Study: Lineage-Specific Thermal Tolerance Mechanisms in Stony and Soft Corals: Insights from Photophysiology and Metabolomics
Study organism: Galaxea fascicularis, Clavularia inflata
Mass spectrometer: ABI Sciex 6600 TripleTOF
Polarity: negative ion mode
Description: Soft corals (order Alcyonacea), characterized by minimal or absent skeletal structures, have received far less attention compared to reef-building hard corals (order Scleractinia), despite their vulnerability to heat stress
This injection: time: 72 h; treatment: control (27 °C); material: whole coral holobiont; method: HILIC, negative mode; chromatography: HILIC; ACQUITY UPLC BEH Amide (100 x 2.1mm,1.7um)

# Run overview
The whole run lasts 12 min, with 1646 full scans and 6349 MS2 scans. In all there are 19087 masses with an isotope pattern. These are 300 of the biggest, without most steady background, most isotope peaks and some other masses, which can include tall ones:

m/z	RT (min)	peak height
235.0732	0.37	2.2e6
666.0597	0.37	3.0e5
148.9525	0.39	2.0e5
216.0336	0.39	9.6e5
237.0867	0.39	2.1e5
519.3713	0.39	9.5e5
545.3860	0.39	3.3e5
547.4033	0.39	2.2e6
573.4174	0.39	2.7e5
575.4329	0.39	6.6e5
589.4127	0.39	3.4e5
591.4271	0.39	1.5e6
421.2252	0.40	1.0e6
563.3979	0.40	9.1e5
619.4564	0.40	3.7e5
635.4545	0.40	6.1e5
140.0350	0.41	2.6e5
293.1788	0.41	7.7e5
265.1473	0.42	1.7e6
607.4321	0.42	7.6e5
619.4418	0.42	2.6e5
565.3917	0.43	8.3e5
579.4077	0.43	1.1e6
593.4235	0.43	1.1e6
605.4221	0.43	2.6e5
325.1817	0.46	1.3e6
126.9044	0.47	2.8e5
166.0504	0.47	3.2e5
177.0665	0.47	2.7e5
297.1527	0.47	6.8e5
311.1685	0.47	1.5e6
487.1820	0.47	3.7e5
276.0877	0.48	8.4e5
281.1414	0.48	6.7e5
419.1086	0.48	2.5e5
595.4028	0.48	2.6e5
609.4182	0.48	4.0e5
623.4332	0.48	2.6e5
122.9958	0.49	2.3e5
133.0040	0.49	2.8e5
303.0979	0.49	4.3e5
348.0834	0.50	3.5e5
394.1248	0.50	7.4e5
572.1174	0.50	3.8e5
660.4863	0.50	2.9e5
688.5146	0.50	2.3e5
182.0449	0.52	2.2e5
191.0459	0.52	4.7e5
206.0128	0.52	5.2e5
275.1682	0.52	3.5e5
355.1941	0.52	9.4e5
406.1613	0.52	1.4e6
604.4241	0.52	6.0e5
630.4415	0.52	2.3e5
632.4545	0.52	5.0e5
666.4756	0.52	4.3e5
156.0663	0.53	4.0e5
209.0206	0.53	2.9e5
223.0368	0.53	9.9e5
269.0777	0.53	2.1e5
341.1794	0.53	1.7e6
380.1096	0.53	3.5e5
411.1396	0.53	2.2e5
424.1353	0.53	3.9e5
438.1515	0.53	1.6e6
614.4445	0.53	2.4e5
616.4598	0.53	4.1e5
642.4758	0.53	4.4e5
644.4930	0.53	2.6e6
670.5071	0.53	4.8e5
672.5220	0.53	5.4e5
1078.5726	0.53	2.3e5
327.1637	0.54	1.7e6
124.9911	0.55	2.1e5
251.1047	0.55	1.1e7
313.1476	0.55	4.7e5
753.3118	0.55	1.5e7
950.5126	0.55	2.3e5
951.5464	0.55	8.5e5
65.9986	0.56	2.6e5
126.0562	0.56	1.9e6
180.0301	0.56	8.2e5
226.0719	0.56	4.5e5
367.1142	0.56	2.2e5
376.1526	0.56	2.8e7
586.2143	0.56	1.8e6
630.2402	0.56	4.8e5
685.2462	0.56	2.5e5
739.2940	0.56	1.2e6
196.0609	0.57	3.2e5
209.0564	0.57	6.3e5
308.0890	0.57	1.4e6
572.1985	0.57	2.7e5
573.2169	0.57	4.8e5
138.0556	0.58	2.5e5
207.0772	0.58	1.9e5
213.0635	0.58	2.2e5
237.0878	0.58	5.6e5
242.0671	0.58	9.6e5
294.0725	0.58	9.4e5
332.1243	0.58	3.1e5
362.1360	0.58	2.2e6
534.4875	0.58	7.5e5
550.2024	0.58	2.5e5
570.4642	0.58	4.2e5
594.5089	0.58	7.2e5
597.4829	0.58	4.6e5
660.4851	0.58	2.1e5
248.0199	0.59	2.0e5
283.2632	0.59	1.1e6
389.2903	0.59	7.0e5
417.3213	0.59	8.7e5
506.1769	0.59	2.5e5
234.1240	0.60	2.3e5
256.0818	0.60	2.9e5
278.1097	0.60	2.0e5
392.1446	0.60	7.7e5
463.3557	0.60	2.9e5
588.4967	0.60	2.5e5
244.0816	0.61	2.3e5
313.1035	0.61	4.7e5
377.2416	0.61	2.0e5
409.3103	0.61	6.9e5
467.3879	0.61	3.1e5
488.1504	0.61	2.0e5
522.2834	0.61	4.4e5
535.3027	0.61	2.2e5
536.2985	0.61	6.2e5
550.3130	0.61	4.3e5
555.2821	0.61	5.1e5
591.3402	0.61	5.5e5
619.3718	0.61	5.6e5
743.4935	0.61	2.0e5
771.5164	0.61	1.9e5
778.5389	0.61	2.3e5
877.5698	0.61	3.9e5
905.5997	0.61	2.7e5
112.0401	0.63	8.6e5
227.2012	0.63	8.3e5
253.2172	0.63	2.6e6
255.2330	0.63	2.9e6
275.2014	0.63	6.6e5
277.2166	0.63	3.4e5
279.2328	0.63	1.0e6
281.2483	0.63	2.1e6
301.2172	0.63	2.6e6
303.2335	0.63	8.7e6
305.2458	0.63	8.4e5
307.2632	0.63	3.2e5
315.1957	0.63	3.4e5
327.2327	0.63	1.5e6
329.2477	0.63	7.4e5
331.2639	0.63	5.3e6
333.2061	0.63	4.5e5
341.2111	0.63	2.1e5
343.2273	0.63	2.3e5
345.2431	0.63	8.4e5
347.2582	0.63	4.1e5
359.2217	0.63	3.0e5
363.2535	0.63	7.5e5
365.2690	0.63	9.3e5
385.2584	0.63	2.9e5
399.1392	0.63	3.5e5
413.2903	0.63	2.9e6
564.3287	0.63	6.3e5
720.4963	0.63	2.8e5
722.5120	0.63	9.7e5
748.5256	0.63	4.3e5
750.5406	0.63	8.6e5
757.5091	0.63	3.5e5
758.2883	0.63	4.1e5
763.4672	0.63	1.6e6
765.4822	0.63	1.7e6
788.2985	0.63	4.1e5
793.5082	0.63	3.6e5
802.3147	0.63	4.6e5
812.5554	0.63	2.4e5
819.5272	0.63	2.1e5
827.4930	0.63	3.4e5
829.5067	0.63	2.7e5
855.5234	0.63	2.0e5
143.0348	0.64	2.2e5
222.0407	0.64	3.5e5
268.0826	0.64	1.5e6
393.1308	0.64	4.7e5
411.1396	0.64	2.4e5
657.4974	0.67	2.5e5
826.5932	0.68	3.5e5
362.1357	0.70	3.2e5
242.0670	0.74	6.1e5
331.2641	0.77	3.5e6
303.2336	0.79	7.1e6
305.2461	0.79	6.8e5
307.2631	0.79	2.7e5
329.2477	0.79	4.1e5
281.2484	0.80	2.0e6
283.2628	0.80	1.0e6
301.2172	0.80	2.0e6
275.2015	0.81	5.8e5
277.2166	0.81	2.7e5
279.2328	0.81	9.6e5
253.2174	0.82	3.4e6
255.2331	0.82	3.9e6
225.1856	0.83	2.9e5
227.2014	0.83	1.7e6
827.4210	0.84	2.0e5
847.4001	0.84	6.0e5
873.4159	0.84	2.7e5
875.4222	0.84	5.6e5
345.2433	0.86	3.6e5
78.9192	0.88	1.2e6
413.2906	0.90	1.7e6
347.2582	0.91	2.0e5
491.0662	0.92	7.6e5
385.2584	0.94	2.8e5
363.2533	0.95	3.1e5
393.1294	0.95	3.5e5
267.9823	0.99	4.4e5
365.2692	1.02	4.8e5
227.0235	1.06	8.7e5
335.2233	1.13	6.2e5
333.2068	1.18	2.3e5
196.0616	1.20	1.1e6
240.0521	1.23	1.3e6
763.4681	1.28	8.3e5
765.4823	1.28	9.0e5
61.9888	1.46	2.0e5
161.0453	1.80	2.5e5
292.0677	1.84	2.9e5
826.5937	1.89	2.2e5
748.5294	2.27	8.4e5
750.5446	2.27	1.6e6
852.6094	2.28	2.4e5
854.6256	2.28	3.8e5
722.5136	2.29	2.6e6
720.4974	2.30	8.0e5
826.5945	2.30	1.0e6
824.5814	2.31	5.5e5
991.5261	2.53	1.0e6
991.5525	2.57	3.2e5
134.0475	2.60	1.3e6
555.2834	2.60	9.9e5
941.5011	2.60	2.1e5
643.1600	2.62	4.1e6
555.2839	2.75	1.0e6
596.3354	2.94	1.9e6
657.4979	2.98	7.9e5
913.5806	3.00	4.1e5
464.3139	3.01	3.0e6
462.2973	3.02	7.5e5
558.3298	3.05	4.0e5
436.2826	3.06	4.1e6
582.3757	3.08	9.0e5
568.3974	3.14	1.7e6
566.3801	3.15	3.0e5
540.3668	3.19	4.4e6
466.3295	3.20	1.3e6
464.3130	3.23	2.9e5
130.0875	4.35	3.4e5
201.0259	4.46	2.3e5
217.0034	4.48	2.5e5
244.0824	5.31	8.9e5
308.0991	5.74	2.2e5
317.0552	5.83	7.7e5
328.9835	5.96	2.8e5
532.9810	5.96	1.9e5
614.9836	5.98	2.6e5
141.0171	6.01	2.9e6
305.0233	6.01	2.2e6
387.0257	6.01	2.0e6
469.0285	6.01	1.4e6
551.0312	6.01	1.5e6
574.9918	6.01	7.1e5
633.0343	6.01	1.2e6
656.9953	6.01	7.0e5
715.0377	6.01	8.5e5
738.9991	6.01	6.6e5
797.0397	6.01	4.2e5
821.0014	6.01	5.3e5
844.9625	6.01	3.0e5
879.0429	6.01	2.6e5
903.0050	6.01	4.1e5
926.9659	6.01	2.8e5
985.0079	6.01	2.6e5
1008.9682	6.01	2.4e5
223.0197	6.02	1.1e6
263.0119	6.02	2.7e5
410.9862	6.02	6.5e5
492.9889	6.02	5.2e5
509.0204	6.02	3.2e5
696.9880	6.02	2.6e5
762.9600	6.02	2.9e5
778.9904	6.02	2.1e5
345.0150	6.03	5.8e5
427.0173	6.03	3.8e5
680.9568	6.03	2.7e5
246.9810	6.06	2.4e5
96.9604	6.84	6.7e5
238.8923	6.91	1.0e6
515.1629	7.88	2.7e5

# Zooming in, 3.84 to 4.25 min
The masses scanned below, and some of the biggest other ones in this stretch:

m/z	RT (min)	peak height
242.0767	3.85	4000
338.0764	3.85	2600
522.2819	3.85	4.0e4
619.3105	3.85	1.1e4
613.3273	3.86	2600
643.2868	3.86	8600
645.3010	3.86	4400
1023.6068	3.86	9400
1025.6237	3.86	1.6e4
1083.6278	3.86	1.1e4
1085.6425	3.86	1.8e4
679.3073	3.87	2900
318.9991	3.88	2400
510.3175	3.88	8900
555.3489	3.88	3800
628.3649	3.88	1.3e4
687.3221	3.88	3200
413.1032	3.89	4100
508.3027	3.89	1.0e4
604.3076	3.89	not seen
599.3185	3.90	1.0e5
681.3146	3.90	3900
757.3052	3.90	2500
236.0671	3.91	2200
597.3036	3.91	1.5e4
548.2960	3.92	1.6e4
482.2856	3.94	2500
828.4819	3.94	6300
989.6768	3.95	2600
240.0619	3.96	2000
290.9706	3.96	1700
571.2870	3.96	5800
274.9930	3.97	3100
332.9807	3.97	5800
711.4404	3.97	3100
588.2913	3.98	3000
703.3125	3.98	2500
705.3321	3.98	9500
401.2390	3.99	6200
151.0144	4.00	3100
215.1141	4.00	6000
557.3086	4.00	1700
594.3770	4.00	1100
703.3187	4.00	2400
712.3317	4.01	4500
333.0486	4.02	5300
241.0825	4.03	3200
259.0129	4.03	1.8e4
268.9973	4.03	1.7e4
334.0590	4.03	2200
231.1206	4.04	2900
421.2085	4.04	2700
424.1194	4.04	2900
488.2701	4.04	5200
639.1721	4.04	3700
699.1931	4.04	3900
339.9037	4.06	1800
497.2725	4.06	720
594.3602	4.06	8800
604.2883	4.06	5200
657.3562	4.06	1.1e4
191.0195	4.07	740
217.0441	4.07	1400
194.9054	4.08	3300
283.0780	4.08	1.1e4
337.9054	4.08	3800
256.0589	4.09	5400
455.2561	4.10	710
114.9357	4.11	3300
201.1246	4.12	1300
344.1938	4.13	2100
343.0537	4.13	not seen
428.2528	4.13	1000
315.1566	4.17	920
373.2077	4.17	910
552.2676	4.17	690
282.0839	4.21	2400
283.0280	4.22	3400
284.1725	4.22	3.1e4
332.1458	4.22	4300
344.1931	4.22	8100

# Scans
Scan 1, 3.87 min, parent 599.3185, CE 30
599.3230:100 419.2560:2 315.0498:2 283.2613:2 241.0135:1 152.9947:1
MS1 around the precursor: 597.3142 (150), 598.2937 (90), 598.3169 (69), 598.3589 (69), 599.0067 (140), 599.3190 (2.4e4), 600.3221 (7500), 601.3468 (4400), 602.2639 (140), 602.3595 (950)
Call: LPI 18:0, C27H53O12P, [M-H]-; lysophosphatidylinositol by its class-specific fragments. Branching and the place of the chain on the backbone are not determined.
Peak formulas, by exact mass:
  599.3230 = C27H52O12P- (precursor)
  419.2560 = C21H40O6P-
  283.2613 = C18H35O2-
  152.9947 = C3H6O5P-

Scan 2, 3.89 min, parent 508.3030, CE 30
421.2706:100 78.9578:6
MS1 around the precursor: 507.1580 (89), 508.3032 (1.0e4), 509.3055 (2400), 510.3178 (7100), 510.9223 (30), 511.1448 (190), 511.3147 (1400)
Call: Likely the lipid LPS O-18:1 (C24H48NO8P, [M-H]-). Estimated probability 0.75.
Peak formulas, by exact mass:
  421.2706 = C21H42O6P-
  78.9578 = O3P-

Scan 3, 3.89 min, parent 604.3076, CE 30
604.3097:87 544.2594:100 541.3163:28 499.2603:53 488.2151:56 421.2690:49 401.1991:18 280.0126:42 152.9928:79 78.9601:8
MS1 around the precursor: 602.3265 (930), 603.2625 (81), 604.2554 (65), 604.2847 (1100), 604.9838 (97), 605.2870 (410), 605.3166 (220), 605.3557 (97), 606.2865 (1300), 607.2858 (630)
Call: Ranked ion formulas (unconfirmed): C25H51NO13P- 0.13.

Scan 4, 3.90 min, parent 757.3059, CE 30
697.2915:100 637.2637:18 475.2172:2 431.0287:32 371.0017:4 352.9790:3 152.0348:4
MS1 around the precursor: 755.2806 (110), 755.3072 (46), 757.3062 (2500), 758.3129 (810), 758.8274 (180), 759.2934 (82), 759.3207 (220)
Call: Ranked ion formulas (unconfirmed): C39H49O15- 0.54. Top candidate: [M-H]- of C39H50O15. If C39H49O15-: peaks explained: 697.2915 C37H45O13-, 637.2637 C35H41O11-, 431.0287 C19H11O12-.

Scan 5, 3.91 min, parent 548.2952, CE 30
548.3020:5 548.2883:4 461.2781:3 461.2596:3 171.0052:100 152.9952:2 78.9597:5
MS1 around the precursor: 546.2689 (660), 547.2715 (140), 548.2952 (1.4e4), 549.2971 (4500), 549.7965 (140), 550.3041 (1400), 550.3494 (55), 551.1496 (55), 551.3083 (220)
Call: Tentatively the lipid LPS 20:2 (C26H48NO9P, [M-H]-). Estimated probability 0.67.
Peak formulas, by exact mass:
  548.3020 = C26H47NO9P- (precursor)
  171.0052 = C3H8O6P-
  78.9597 = O3P-

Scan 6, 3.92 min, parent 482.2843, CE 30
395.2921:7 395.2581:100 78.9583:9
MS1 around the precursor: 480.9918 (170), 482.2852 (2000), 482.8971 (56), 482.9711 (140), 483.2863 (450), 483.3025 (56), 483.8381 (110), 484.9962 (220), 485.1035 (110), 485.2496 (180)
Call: Tentatively the lipid LPS O-16:0 (C22H46NO8P, [M-H]-). A better scan would help confirm this. Estimated probability 0.66.
Peak formulas, by exact mass:
  395.2921 = C20H44O5P-
  395.2581 = C19H40O6P-
  78.9583 = O3P-

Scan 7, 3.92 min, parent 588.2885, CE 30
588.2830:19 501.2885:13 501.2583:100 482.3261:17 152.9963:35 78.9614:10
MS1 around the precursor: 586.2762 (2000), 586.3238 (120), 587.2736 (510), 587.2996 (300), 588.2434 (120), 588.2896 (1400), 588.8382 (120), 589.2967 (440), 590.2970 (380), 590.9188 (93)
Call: Tentatively the lipid PS 22:4 (C28H46NO10P, [M-H]-). What was isolated is the M+2 isotope of that ion. Estimated probability 0.59.

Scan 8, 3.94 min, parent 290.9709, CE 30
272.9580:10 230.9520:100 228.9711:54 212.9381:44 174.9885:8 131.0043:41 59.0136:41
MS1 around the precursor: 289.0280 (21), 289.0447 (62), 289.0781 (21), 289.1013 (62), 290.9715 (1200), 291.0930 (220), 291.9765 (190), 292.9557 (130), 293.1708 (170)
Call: Reads as inorganic or metal-containing ion. A better scan would help confirm this. Estimated probability 0.78.

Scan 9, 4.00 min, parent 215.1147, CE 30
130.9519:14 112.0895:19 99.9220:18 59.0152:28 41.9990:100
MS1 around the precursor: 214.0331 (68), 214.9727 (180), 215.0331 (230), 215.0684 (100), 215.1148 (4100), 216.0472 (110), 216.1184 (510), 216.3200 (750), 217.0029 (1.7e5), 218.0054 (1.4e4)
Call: Ranked ion formulas (unconfirmed): C8H15N4O3- 0.64. Top candidate: [M-H]- of C8H16N4O3. If C8H15N4O3-: assigned product ions: 59.0152 C2H3O2-, 41.9990 CNO-.

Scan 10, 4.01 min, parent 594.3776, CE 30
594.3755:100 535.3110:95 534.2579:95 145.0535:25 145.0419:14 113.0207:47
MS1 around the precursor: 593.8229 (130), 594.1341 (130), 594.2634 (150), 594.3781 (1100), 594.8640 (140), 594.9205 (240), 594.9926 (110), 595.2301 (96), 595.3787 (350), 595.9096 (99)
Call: Ion formula probably C29H57NO9P-. A better scan would help confirm this. Much of the strong signal is not assigned to this ion.

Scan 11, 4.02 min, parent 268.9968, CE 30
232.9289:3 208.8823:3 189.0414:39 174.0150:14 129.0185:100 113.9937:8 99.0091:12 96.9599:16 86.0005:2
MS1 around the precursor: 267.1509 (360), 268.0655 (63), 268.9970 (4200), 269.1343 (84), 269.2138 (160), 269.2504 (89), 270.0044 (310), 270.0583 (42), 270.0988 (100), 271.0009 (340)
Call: C7H9O9S-; most likely C7H10O9S as [M-H]-. No structure assigned. Estimated probability 0.74.
Peak formulas, by exact mass:
  189.0414 = C7H9O6-
  129.0185 = C5H5O4-
  99.0091 = C4H3O3-
  96.9599 = HO4S-
Ranked candidates for C7H10O9S [M-H]-:
  COC1=C(OS(=O)(=O)O)C(=O)OC1C(O)CO (in silico) 0.13
  COC1=C(OS(=O)(=O)O)C(C(O)CO)OC1=O (in silico) 0.08
  other 0.79

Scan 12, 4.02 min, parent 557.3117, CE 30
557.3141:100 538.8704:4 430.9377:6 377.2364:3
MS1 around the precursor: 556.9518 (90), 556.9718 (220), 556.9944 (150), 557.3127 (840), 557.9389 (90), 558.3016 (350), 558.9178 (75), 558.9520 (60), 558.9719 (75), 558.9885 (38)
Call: Ion formula probably C32H45O8-.

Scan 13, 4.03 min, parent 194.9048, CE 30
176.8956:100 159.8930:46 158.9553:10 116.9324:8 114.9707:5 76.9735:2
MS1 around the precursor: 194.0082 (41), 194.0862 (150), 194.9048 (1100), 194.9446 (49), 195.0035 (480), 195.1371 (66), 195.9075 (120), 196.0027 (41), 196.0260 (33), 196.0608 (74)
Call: Reads as inorganic or metal-containing ion. Estimated probability 0.80.

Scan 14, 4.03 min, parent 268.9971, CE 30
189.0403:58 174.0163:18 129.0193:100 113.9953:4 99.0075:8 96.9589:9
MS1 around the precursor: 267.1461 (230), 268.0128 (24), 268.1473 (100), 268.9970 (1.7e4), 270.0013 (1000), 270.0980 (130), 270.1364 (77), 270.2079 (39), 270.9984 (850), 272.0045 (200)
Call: C7H9O9S-; most likely C7H10O9S as [M-H]-. No structure assigned. Estimated probability 0.74.
Peak formulas, by exact mass:
  189.0403 = C7H9O6-
  129.0193 = C5H5O4-
  99.0075 = C4H3O3-
  96.9589 = HO4S-
Ranked candidates for C7H10O9S [M-H]-:
  COC1=C(OS(=O)(=O)O)C(=O)OC1C(O)CO (in silico) 0.13
  COC1=C(OS(=O)(=O)O)C(C(O)CO)OC1=O (in silico) 0.08
  other 0.79

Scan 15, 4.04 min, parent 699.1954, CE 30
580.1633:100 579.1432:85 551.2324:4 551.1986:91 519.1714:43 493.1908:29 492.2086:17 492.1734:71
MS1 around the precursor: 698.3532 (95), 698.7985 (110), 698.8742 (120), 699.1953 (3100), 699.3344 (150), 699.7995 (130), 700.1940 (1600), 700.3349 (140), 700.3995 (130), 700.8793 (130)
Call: Ranked ion formulas (unconfirmed): C27H39O21- 0.40; C45H31O8- 0.23.

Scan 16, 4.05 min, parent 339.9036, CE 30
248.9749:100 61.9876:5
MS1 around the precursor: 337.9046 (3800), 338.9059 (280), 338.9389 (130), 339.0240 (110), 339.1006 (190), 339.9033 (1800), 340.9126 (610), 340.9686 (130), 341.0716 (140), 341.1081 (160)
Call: Reads as inorganic or metal-containing ion. A better scan would help confirm this. Estimated probability 0.78.

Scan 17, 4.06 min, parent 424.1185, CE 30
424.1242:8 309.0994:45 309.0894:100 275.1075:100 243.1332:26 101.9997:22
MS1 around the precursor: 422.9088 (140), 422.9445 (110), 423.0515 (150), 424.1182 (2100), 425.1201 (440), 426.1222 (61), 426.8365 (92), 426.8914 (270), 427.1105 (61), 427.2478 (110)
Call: Ranked ion formulas (unconfirmed): C18H22N3O7S- 0.54. Top candidate: [M-H]- of C18H23N3O7S.

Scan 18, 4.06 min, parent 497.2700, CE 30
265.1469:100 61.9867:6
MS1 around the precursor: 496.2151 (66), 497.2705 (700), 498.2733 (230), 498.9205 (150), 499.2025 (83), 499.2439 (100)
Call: Tentatively the lipid LPS 16:0 (C22H44NO9P, [M-H]-). What was isolated is the M+1 isotope of that ion. Estimated probability 0.52.

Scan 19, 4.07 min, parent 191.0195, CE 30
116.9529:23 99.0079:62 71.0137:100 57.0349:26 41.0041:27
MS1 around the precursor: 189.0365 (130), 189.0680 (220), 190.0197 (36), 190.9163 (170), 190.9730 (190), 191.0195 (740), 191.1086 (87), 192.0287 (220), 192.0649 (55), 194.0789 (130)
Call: C6H7O7-; most likely C6H8O7 as [M-H]-. No structure assigned. Estimated probability 0.76.
Peak formulas, by exact mass:
  99.0079 = C4H3O3-
  71.0137 = C3H3O2-
  57.0349 = C3H5O-
  41.0041 = C2HO-
Ranked candidates for C6H8O7 [M-H]-:
  4,5-dehydro-glucuronic acid, O=C(O)C1=C(O)C(O)C(O)C(O)O1 0.28
  O=C(O)C(=O)C(=O)C(O)C(O)CO 0.13
  O=C(O)C1(O)OC(CO)C(O)C1=O 0.12
  other 0.47

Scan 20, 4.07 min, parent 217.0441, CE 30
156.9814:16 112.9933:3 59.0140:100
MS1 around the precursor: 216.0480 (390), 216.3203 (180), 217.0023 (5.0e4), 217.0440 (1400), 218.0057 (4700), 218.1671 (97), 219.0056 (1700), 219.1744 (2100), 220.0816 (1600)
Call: Fragments with one fitting formula: 59.0140 C2H3O2-. Ranked ion formulas (unconfirmed): C7H9N2O6- 0.12. The spectrum may be mixed.

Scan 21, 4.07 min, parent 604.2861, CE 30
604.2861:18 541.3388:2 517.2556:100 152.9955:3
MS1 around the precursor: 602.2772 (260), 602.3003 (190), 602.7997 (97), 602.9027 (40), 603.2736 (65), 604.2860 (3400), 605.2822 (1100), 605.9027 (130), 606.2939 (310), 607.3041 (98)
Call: Ion formula probably C28H47NO11P-. This ion alone may not settle the call. Estimated probability 0.75.
Peak formulas, by exact mass:
  604.2861 = C28H47NO11P- (precursor)
  517.2556 = C25H42O9P-

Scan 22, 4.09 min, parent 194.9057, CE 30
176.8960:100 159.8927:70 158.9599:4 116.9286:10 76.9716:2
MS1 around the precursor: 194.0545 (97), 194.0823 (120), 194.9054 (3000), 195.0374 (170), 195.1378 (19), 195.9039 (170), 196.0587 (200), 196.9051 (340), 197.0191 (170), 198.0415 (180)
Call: Reads as inorganic or metal-containing ion. Estimated probability 0.80.

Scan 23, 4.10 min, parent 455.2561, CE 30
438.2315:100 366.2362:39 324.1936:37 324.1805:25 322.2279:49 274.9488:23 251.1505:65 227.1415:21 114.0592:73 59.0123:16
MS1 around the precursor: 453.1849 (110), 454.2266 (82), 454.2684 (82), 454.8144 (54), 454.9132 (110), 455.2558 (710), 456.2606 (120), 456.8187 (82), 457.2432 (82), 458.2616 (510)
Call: Precursor loses NH3 to 438.2315. Fragments with one fitting formula: 59.0123 C2H3O2-.

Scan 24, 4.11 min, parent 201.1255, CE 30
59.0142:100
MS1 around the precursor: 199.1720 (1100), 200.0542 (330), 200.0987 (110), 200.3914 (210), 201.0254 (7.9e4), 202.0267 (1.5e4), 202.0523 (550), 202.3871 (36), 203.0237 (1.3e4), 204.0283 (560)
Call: Ion formula probably C9H17N2O3-. A better scan would help confirm this. Estimated probability 0.84. The spectrum may be mixed.
Peak formulas, by exact mass:
  59.0142 = C2H3O2-

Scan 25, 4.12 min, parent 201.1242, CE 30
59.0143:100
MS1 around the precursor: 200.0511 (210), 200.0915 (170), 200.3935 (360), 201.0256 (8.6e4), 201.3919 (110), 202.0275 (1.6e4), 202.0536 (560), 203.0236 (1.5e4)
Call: Ion formula probably C9H17N2O3-. A better scan would help confirm this. Estimated probability 0.84. The spectrum may be mixed.
Peak formulas, by exact mass:
  59.0143 = C2H3O2-

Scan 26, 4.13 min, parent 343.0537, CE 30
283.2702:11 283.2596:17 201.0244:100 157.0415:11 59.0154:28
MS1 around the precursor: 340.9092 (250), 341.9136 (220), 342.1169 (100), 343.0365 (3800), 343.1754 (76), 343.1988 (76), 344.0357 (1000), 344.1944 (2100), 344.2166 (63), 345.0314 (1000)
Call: Fragments with one fitting formula: 59.0154 C2H3O2-. Ranked ion formulas (unconfirmed): C20H11N2O2S- 0.14.

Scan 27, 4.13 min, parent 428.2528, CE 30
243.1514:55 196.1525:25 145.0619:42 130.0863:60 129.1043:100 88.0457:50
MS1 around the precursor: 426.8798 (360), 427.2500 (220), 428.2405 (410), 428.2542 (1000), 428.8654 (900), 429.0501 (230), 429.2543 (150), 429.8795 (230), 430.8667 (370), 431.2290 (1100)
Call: Ion formula probably C21H39N3O2PS-. A better scan would help confirm this.

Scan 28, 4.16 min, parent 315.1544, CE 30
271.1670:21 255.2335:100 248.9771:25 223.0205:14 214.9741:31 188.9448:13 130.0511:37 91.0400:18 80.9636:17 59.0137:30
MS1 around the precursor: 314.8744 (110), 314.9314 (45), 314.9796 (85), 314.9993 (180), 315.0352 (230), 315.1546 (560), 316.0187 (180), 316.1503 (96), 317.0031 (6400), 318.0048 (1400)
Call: Fragments with one fitting formula: 91.0400 C3H7O3-, 59.0137 C2H3O2-. The spectrum may be mixed.

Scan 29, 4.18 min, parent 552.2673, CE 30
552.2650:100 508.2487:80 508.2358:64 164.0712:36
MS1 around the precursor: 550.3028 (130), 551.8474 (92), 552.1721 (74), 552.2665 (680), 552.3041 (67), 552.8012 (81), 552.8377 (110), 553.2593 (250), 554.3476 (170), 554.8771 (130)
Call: C25H38N5O9-; most likely C25H39N5O9 as [M-H]-. No structure assigned. A better scan would help confirm this. Estimated probability 0.71.
Peak formulas, by exact mass:
  552.2650 = C25H38N5O9- (precursor)
  508.2358 = C23H34N5O8-
  164.0712 = C9H10NO2-

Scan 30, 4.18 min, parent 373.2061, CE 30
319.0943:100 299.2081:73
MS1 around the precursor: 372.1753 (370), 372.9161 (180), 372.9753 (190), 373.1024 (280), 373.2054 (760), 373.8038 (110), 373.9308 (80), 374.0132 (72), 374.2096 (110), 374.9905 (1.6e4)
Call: Ion formula probably C16H29N4O6-. A better scan would help confirm this. Much of the strong signal is not assigned to this ion. The spectrum may be mixed.

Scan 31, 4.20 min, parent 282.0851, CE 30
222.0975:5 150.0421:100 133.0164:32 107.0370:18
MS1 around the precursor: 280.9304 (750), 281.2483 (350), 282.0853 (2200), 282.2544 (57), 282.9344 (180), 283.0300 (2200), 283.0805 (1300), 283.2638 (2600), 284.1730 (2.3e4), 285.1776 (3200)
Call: Tentatively Guanosine, Nc1nc2c(ncn2C2OC(CO)C(O)C2O)c(=O)[nH]1 (C10H13N5O5, [M-H]-). Estimated probability 0.65. Likely class: Purine nucleosides.
Peak formulas, by exact mass:
  150.0421 = C5H4N5O-
  107.0370 = C4H3N4-
Ranked candidates for C10H13N5O5 [M-H]-:
  Guanosine, Nc1nc2c(ncn2C2OC(CO)C(O)C2O)c(=O)[nH]1 0.65
  Crotonoside, Nc1nc(O)nc2c1ncn2C1OC(CO)C(O)C1O 0.06
  other 0.29

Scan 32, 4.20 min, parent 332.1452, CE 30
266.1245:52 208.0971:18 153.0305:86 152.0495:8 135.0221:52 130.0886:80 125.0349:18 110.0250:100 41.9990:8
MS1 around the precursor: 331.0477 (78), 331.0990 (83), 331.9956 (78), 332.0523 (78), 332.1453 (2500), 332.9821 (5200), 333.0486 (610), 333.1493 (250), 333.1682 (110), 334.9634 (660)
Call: Fragments with one fitting formula: 130.0886 C6H12NO2-, 110.0250 C5H4NO2-.

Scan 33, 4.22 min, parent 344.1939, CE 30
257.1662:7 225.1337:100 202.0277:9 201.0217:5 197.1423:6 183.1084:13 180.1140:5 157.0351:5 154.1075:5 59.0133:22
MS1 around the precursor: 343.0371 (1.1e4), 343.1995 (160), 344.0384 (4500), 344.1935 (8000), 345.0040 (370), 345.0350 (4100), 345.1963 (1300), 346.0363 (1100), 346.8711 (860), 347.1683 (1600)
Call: Fragments with one fitting formula: 59.0133 C2H3O2-.

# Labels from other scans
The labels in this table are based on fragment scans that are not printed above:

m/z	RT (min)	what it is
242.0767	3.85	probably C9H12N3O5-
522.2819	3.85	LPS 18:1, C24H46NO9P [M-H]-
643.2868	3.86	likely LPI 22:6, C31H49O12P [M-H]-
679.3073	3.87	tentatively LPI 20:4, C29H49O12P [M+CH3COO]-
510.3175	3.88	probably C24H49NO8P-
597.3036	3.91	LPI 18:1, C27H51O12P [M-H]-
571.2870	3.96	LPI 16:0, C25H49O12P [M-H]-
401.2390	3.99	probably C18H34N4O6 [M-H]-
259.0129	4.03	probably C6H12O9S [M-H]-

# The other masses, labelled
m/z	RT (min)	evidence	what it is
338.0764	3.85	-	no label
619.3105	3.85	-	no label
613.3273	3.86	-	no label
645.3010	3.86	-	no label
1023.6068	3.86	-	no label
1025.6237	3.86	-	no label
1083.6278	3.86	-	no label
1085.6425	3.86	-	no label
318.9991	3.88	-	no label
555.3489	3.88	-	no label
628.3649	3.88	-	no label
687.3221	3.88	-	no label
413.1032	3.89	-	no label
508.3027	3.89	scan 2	likely LPS O-18:1, C24H48NO8P [M-H]-
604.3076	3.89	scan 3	no label
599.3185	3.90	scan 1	LPI 18:0, C27H53O12P [M-H]-
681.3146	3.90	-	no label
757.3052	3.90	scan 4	no label
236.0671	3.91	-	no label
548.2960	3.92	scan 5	tentatively LPS 20:2, C26H48NO9P [M-H]-
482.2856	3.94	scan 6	tentatively LPS O-16:0, C22H46NO8P [M-H]-
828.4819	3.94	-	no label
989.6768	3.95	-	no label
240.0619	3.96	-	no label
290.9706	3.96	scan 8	probably an inorganic or metal-containing ion
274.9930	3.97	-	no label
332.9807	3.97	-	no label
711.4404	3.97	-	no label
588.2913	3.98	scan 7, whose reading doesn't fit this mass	no label
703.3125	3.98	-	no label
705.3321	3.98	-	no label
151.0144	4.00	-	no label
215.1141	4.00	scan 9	no label
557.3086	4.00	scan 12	tentatively C32H45O8-
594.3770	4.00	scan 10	tentatively C29H57NO9P- (the spectrum may be mixed)
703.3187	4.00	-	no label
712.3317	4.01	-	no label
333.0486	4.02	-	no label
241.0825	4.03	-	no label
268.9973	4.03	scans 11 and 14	probably C7H10O9S [M-H]-
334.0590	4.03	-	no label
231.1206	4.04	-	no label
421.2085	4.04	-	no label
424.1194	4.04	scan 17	no label
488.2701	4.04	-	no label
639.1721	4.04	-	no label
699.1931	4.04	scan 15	no label
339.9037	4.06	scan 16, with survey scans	probably an isotope peak of 337.9054
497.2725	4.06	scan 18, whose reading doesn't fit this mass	no label
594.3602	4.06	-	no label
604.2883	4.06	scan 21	tentatively C28H47NO11P-
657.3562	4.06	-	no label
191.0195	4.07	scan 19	probably C6H8O7 [M-H]-
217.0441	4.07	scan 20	no label
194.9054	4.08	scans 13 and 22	probably an inorganic or metal-containing ion
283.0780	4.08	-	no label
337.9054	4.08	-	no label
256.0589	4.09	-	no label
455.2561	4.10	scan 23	no label
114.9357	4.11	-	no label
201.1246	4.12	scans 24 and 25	tentatively C9H17N2O3- (the spectrum may be mixed)
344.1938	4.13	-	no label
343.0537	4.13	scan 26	no label
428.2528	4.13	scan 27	tentatively C21H39N3O2PS-
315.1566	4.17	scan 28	no label
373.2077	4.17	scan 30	tentatively C16H29N4O6- (the spectrum may be mixed)
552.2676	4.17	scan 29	probably C25H39N5O9 [M-H]-
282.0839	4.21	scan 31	tentatively Guanosine, C10H13N5O5 [M-H]-
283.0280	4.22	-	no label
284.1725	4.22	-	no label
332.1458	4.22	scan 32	no label
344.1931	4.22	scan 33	no label